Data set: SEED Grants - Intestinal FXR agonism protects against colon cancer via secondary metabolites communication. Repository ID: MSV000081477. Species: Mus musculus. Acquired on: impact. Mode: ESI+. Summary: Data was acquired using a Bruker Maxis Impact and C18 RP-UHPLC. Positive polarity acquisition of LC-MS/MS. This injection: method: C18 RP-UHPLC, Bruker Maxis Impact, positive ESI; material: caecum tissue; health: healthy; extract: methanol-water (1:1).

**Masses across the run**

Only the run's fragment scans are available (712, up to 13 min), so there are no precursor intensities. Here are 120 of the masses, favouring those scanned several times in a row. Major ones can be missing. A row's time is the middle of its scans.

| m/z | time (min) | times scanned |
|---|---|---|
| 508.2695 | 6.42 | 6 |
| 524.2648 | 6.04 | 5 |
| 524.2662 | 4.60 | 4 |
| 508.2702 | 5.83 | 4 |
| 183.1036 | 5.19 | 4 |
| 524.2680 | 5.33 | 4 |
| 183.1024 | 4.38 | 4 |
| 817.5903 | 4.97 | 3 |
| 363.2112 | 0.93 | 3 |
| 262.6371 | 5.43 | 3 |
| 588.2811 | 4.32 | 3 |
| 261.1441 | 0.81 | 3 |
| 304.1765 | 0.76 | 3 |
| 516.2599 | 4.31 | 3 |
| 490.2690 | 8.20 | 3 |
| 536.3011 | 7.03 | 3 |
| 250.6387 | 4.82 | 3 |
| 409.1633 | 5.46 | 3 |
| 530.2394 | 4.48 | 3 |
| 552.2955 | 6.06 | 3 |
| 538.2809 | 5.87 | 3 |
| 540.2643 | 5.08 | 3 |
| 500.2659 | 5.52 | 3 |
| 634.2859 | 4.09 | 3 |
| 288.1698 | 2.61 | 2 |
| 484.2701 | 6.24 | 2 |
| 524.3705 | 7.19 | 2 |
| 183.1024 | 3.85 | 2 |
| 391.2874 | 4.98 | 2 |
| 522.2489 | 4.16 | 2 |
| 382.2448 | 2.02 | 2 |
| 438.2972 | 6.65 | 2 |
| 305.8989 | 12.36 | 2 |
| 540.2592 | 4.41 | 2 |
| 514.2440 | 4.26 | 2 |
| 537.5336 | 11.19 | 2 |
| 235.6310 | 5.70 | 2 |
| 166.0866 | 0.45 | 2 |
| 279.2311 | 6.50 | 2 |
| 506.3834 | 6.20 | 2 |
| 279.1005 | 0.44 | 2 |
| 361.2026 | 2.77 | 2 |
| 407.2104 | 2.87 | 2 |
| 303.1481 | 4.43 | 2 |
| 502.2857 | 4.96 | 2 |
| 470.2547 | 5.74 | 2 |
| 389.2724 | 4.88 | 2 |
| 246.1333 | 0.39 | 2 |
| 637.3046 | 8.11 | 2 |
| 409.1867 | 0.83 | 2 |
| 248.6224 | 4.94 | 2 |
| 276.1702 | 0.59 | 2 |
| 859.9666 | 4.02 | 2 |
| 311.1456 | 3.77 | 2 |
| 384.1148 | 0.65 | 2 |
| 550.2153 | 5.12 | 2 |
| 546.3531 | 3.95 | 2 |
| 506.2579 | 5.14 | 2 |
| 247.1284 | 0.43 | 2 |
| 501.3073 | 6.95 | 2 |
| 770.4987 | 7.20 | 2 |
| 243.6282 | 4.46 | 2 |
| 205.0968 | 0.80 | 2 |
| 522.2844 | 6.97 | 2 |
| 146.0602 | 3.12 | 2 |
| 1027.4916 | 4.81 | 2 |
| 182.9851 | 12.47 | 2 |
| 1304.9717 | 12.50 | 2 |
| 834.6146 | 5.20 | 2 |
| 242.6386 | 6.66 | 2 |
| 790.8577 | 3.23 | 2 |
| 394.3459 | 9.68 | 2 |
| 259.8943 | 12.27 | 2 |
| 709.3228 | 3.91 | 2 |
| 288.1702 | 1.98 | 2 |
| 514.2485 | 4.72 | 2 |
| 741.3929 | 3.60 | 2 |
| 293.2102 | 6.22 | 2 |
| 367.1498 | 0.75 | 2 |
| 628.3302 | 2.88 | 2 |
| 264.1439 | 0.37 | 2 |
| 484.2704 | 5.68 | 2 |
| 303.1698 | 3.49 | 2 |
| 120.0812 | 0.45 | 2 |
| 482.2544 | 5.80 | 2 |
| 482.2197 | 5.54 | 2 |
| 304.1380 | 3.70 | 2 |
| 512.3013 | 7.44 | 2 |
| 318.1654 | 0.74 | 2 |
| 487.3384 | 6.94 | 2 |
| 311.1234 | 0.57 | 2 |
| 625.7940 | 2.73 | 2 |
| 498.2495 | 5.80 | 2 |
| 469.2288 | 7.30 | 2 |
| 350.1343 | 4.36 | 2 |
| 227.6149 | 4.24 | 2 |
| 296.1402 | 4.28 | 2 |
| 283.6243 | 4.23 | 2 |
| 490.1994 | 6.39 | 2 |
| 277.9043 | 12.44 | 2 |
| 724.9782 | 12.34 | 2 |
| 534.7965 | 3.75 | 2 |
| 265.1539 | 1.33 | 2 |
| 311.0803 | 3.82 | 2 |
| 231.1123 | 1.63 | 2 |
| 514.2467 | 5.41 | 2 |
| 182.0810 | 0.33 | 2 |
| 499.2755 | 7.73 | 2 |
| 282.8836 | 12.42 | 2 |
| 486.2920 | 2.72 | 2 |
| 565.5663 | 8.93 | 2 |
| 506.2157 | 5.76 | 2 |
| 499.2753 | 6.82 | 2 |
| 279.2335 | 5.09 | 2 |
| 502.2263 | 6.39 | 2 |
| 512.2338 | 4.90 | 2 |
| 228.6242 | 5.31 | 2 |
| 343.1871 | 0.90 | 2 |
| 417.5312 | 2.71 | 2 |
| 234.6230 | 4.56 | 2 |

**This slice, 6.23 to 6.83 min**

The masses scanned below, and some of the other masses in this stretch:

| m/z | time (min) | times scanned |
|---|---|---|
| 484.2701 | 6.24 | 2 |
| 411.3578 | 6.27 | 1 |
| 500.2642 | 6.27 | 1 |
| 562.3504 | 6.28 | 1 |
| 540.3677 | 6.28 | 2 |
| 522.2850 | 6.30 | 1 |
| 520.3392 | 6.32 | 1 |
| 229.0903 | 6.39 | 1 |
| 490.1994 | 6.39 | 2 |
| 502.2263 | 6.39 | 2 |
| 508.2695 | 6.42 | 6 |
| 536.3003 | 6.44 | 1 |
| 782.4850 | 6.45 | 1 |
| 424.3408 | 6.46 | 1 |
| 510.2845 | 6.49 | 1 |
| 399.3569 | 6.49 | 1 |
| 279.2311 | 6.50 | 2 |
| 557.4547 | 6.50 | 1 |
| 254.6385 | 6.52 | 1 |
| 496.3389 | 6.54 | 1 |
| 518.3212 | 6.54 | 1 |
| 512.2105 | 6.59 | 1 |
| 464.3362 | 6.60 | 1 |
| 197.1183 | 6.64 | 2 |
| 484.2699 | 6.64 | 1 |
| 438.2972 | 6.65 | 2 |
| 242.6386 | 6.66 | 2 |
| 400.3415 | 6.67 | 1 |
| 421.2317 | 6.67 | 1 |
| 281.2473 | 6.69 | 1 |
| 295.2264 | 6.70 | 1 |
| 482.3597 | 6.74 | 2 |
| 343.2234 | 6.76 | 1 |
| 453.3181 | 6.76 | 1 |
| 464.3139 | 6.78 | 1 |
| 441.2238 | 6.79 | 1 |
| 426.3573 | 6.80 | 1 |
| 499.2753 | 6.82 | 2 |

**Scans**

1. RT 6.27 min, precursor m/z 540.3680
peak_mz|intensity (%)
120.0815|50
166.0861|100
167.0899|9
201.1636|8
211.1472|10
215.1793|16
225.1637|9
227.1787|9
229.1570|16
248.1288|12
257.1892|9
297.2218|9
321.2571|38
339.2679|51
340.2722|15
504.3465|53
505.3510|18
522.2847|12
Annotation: Level 2: Phe-DCA | C33H49NO5 | [M+H]+ | CC12CCC(O)CC1CCC1C2CC(O)C2(C)C(C(C)CCC(=O)NC(Cc3ccccc3)C(=O)O)CCC12 Could also be Phenylalanine conjugated chenodeoxycholic acid (CC(CCC(=O)NC(Cc1ccccc1)C(=O)O)C1CCC2C3C(O)CC4CC(O)CCC4(C)C3CCC12C).
Peak formulas, by exact mass: m/z 120.0815 C8H10N+; m/z 166.0861 C9H12NO2+; m/z 201.1636 C15H21+; m/z 215.1793 C16H23+; m/z 225.1637 C17H21+; m/z 227.1787 C17H23+; m/z 248.1288 C14H18NO3+; m/z 257.1892 C18H25O+; m/z 297.2218 C21H29O+; m/z 321.2571 C24H33+; m/z 339.2679 C24H35O+; m/z 504.3465 C33H46NO3+ loss of 2 H2O

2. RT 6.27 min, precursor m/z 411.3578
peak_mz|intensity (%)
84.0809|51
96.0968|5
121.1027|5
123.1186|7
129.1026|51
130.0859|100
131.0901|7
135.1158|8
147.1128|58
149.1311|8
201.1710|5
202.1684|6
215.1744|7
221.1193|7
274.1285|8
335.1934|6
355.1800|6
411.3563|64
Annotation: Candidate ion formulas, none certain: C24H47N2O3+, score 0.75. If right, neutral C24H46N2O3, [M+H]+. If C24H47N2O3+: assigned product ions: 147.1128 C6H15N2O2+, 130.0859 C6H12NO2+, 129.1026 C6H13N2O+, 84.0809 C5H10N+. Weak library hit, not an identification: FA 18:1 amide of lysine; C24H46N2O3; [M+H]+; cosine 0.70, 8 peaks.

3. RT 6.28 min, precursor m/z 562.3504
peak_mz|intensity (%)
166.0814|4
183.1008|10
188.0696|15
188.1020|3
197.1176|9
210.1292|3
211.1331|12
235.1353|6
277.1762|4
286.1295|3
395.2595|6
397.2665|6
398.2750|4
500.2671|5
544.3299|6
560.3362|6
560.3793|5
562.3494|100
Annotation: Appears at about the same time as scan 1, and together they fit one molecule, C33H49NO5, as [M+H]+ there and [M+Na]+ here. So this ion is probably C33H49NNaO5+.

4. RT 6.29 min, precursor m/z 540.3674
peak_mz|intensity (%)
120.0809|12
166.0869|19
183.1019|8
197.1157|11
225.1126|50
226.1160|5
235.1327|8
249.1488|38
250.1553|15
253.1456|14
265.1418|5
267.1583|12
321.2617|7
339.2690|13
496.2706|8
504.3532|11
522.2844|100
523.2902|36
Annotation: Ion formula C33H50NO5+; adduct and structure open. A better scan would help confirm this.

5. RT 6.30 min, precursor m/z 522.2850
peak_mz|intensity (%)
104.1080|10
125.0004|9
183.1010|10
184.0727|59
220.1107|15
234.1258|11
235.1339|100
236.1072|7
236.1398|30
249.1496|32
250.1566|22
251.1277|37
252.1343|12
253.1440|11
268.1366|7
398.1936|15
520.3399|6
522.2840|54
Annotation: Candidate ion formulas, none certain: C26H45NNaO6S+, score 0.09.

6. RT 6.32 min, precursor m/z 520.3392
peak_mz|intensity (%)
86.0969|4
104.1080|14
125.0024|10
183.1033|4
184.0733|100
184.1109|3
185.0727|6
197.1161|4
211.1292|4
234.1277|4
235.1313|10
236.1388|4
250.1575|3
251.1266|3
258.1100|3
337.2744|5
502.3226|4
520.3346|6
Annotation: Fragments are those of a lysophosphatidylcholine. Mass fits LPC 18:2, C26H50NO7P, as [M+H]+.
Peak formulas, by exact mass: m/z 104.1080 C5H14NO+; m/z 184.0733 C5H15NO4P+; m/z 234.1277 C17H16N+; m/z 337.2744 C21H37O3+; m/z 520.3346 C26H51NO7P+ precursor

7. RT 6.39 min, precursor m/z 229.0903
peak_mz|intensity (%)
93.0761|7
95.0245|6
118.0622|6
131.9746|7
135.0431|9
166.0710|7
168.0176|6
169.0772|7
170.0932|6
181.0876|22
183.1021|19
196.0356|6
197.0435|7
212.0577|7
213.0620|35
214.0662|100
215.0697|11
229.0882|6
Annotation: Mass differences fit CH4S to 181.0876.

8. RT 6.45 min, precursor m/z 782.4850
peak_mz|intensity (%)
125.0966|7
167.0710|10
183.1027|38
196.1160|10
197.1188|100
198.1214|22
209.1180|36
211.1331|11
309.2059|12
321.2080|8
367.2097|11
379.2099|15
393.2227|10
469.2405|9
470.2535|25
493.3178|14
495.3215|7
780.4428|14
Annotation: Low-mass fragments fit 167.0710 C9H11O3+, 125.0966 C8H13O+.

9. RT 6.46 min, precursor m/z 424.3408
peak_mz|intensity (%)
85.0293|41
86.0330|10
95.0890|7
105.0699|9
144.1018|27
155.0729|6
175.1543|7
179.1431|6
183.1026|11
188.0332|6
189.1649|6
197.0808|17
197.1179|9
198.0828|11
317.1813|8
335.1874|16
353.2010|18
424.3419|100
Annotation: Best ion formula, uncertain: C25H46NO4+. (p = 0.70).
Peak formulas, by exact mass: m/z 85.0293 C4H5O2+; m/z 105.0699 C8H9+; m/z 144.1018 C7H14NO2+; m/z 155.0729 C11H9N+•; m/z 179.1431 C12H19O+; m/z 189.1649 C14H21+; m/z 197.0808 C10H13O4+; m/z 197.1179 C11H17O3+; m/z 424.3419 C25H46NO4+ precursor

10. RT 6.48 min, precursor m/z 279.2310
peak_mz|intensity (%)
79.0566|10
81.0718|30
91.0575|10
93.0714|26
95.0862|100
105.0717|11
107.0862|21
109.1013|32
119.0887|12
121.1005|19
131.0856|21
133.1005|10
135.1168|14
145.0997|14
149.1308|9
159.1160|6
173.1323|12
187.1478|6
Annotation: Ion formula C18H31O2+; adduct and structure open. A better scan would help confirm this. (p = 0.98).
Peak formulas, by exact mass: m/z 95.0862 C7H11+; m/z 107.0862 C8H11+; m/z 109.1013 C8H13+; m/z 121.1005 C9H13+; m/z 131.0856 C10H11+; m/z 133.1005 C10H13+; m/z 135.1168 C10H15+

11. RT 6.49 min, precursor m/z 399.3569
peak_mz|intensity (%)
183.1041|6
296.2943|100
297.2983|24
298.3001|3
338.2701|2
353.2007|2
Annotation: [M+H]+ of C23H46N2O3; probably pendecamaine, CCCCCCCCCCCCCCCC(=O)NCCC[N+](C)(C)CC(=O)[O-] or a near isomer. A better scan would help confirm this. (p = 0.76).
Peak formulas, by exact mass: m/z 296.2943 C19H38NO+

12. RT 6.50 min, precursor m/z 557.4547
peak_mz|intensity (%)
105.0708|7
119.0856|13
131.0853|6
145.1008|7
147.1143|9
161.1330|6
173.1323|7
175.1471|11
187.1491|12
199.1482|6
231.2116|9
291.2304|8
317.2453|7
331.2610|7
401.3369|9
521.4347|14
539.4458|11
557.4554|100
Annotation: Best ion formula, uncertain: C36H61O4+. (p = 0.51).
Peak formulas, by exact mass: m/z 105.0708 C8H9+; m/z 119.0856 C9H11+; m/z 131.0853 C10H11+; m/z 145.1008 C11H13+; m/z 161.1330 C12H17+; m/z 173.1323 C13H17+; m/z 187.1491 C14H19+; m/z 199.1482 C15H19+; m/z 231.2116 C17H27+; m/z 521.4347 C36H57O2+ loss of 2 H2O; m/z 539.4458 C36H59O3+ loss of H2O; m/z 557.4554 C36H61O4+ precursor
Possible structures for C36H60O4 [M+H]+ (probability): 0.14 CCC=CCC=CCC=CCC=CCC=CCCCC(=O)OC(CCCCCCCCCCCCCC)C(=O)O; 0.07 CCC=CCC=CCC=CCC=CCC=CCCCCCC(=O)OC(CCCCCCCCCCCC)C(=O)O; 0.04 CCC=CCC=CCC=CCC=CCC=CCCCCCC(=O)OC(CCCCCCCCCCC)CC(=O)O; 0.75 none of these

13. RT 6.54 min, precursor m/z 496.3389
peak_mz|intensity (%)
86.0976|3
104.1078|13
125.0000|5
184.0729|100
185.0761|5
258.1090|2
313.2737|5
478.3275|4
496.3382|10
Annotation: Lipid: LPC 16:0 (C24H50NO7P, [M+H]+).
Peak formulas, by exact mass: m/z 104.1078 C5H14NO+; m/z 125.0000 C2H6O4P+; m/z 184.0729 C5H15NO4P+; m/z 313.2737 C19H37O3+; m/z 496.3382 C24H51NO7P+ precursor

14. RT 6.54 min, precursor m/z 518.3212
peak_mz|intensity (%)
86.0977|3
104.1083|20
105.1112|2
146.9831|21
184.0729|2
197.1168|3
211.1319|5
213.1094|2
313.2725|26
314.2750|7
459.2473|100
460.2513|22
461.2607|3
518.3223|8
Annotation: Elutes with scan 13, and together they fit one molecule, C24H50NO7P, as [M+H]+ there and [M+Na]+ here. Probably LPC 16:0, C24H50NO7P, as [M+Na]+. A better scan would help confirm this. (p = 0.71).
Peak formulas, by exact mass: m/z 459.2473 C21H41NaO7P+ loss of C3H9N; m/z 518.3223 C24H50NNaO7P+ precursor

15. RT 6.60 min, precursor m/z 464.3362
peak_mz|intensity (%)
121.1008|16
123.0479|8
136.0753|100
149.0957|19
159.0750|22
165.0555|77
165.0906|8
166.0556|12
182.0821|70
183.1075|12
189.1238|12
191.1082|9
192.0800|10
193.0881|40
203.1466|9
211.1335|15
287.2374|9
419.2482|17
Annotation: Likely formula C27H45NO5 ([M+H]+, ion C27H46NO5+). (p = 0.76).
Peak formulas, by exact mass: m/z 121.1008 C9H13+; m/z 136.0753 C8H10NO+; m/z 149.0957 C10H13O+; m/z 165.0555 C9H9O3+; m/z 165.0906 C10H13O2+; m/z 182.0821 C9H12NO3+; m/z 193.0881 C14H11N+•; m/z 211.1335 C12H19O3+; m/z 287.2374 C20H31O+
Possible structures for C27H45NO5 [M+H]+ (probability): 0.09 CCCCCCCC(O)CCCCCCCCCC(=O)NC(Cc1ccc(O)cc1)C(=O)O (in silico); 0.06 O=C(CCCCCCCCCCCCCCCCCO)NC(Cc1ccc(O)cc1)C(=O)O (in silico); 0.03 CCCCCCCCCCCCCCCC(O)CC(=O)NC(Cc1ccc(O)cc1)C(=O)O (in silico); 0.82 none of these

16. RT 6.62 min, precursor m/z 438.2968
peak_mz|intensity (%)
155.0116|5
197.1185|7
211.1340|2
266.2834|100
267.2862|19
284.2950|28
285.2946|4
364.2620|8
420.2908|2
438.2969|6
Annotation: C21H44NO6P, [M+H]+: LPE O-16:1 or an isomer (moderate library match).
Peak formulas, by exact mass: m/z 266.2834 C18H36N+; m/z 284.2950 C18H38NO+; m/z 364.2620 C18H39NO4P+ loss of C3H6O2; m/z 438.2969 C21H45NO6P+ precursor

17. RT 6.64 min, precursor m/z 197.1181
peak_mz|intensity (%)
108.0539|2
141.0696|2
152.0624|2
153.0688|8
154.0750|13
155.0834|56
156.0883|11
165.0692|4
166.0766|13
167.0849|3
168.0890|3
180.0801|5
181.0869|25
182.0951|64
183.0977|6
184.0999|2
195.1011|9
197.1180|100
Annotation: Best ion formula, uncertain: C11H17O3+. Possibly formed in the source.

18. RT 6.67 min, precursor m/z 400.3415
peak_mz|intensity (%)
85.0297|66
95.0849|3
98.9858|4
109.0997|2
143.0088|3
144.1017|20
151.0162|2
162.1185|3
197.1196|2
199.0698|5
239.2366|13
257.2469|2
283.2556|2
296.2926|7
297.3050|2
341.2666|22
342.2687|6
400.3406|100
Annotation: Level 3: CAR 16:0 | C23H45NO4 | [M+H]+.
Peak formulas, by exact mass: m/z 95.0849 C7H11+; m/z 144.1017 C7H14NO2+; m/z 239.2366 C16H31O+; m/z 400.3406 C23H46NO4+ precursor

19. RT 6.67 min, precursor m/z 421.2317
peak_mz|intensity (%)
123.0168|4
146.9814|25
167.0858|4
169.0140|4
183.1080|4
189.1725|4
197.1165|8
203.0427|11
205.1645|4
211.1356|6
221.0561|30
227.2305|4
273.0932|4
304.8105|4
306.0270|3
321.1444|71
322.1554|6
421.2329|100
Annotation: Tentatively Tri(butoxyethyl)phosphate, CCCCOCCOP(=O)(OCCOCCCC)OCCOCCCC (C18H39O7P, [M+Na]+). (p = 0.58). Likely class: Organic phosphoric acids and derivatives.
Peak formulas, by exact mass: m/z 146.9814 C2H5NaO4P+; m/z 167.0858 C13H11+; m/z 221.0561 C6H15NaO5P+; m/z 321.1444 C12H27NaO6P+; m/z 421.2329 C18H39NaO7P+ precursor
Possible structures for C18H39O7P [M+Na]+ (probability): 0.64 Tri(butoxyethyl)phosphate, CCCCOCCOP(=O)(OCCOCCCC)OCCOCCCC; 0.36 none of these

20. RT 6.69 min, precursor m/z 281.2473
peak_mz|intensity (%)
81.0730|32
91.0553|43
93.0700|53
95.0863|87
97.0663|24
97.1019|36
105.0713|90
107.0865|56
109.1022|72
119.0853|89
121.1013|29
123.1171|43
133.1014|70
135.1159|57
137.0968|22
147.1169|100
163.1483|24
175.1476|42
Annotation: Ion formula C18H33O2+; adduct and structure open. (p = 1.00).
Peak formulas, by exact mass: m/z 91.0553 C7H7+; m/z 93.0700 C7H9+; m/z 95.0863 C7H11+; m/z 97.1019 C7H13+; m/z 107.0865 C8H11+; m/z 109.1022 C8H13+; m/z 119.0853 C9H11+; m/z 121.1013 C9H13+; m/z 123.1171 C9H15+; m/z 133.1014 C10H13+; m/z 137.0968 C9H13O+; m/z 147.1169 C11H15+; m/z 163.1483 C12H19+

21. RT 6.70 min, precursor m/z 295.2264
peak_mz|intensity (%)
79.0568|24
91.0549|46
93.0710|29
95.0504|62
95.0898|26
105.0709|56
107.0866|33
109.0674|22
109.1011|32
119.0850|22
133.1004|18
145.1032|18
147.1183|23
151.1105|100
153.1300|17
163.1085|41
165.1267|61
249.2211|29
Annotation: Ion formula C18H31O3+; adduct and structure open. A better scan would help confirm this.

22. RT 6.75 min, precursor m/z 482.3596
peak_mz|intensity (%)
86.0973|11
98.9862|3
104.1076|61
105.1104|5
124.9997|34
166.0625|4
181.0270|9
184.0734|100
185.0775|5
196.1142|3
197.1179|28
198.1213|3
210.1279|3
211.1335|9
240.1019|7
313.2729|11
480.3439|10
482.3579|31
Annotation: Tentative: LPC O-16:0 (C24H52NO6P, [M+H]+).
Peak formulas, by exact mass: m/z 86.0973 C5H12N+; m/z 104.1076 C5H14NO+; m/z 124.9997 C2H6O4P+; m/z 166.0625 C5H13NO3P+; m/z 184.0734 C5H15NO4P+; m/z 482.3579 C24H53NO6P+ precursor

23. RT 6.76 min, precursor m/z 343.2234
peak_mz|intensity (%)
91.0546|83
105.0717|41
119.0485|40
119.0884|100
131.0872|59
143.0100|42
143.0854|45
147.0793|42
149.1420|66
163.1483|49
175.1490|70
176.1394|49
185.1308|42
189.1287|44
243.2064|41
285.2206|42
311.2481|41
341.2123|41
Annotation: Best ion formula, uncertain: C20H32NaO3+.

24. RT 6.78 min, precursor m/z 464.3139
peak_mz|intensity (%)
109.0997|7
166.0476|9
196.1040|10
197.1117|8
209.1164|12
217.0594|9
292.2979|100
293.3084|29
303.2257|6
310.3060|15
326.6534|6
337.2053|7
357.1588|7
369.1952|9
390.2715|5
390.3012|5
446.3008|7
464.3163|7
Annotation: Ion formula C23H47NO6P+; adduct and structure open.

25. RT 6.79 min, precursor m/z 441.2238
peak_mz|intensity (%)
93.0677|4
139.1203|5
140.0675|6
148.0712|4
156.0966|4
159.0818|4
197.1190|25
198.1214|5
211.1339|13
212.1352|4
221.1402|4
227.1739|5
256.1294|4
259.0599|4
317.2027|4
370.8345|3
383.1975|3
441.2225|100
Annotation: Unknown.

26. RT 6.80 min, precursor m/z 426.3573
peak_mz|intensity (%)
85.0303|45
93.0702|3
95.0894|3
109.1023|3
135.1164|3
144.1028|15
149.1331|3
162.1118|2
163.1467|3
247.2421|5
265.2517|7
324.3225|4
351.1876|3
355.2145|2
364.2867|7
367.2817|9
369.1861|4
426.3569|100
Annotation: Ion formula C25H48NO4+; adduct and structure open.

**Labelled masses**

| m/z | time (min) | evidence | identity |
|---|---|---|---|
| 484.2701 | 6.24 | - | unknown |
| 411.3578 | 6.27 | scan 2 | unknown |
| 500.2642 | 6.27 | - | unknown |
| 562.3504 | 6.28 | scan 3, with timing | probably [M+Na]+ of the molecule that gives 540.3677 (putatively Phe-DCA or an isomer) |
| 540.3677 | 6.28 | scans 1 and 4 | putatively Phe-DCA or an isomer, C33H49NO5 [M+H]+ |
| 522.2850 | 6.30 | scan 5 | unknown |
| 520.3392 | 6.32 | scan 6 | LPC 18:2, C26H50NO7P [M+H]+ |
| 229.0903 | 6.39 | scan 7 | unknown |
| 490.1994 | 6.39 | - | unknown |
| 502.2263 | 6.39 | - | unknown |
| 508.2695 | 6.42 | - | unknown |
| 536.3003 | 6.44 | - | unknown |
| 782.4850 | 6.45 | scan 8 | unknown |
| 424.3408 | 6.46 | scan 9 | tentatively C25H46NO4+ |
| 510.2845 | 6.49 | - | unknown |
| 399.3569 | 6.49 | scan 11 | likely pendecamaine or an isomer, C23H46N2O3 [M+H]+, usually a lab contaminant |
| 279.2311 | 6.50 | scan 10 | probably C18H31O2+ |
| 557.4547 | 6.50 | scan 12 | tentatively C36H61O4+ |
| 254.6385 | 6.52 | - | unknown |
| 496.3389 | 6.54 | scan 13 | LPC 16:0, C24H50NO7P [M+H]+ |
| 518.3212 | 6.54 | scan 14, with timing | probably [M+Na]+ of the molecule that gives 496.3389 (LPC 16:0) |
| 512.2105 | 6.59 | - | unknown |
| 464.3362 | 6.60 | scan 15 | probably C27H45NO5 [M+H]+ |
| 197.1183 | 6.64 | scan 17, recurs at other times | tentatively C11H17O3+ (perhaps background, or a peak's tail) |
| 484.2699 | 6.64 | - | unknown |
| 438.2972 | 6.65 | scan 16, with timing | tentatively LPE O-16:1 or an isomer, C21H44NO6P [M+H]+, though it may just be [M+K]+ of the molecule that gives 400.3415 (CAR 16:0) |
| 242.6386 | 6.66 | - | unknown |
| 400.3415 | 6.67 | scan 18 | CAR 16:0, C23H45NO4 [M+H]+ |
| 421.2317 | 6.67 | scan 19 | tentatively Tri(butoxyethyl)phosphate, C18H39O7P [M+Na]+, usually a lab contaminant |
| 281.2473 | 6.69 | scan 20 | C18H33O2+ |
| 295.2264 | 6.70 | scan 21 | probably C18H31O3+ |
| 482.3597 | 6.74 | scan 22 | tentatively LPC O-16:0 or an isomer, C24H52NO6P [M+H]+ |
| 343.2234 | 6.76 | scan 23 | tentatively C20H32NaO3+ |
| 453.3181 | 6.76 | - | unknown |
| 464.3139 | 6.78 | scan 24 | probably C23H47NO6P+ |
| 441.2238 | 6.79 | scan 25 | unknown |
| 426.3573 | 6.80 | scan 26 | probably C25H48NO4+ |
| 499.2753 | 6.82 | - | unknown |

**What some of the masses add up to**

- At 6.28 min, 2 masses probably come from one molecule, putatively Phe-DCA or an isomer (C33H49NO5): 540.3677 [M+H]+ and 562.3504 [M+Na]+.
- At 6.54 min, 2 masses probably come from one molecule, LPC 16:0 (C24H50NO7P): 496.3389 [M+H]+ and 518.3212 [M+Na]+.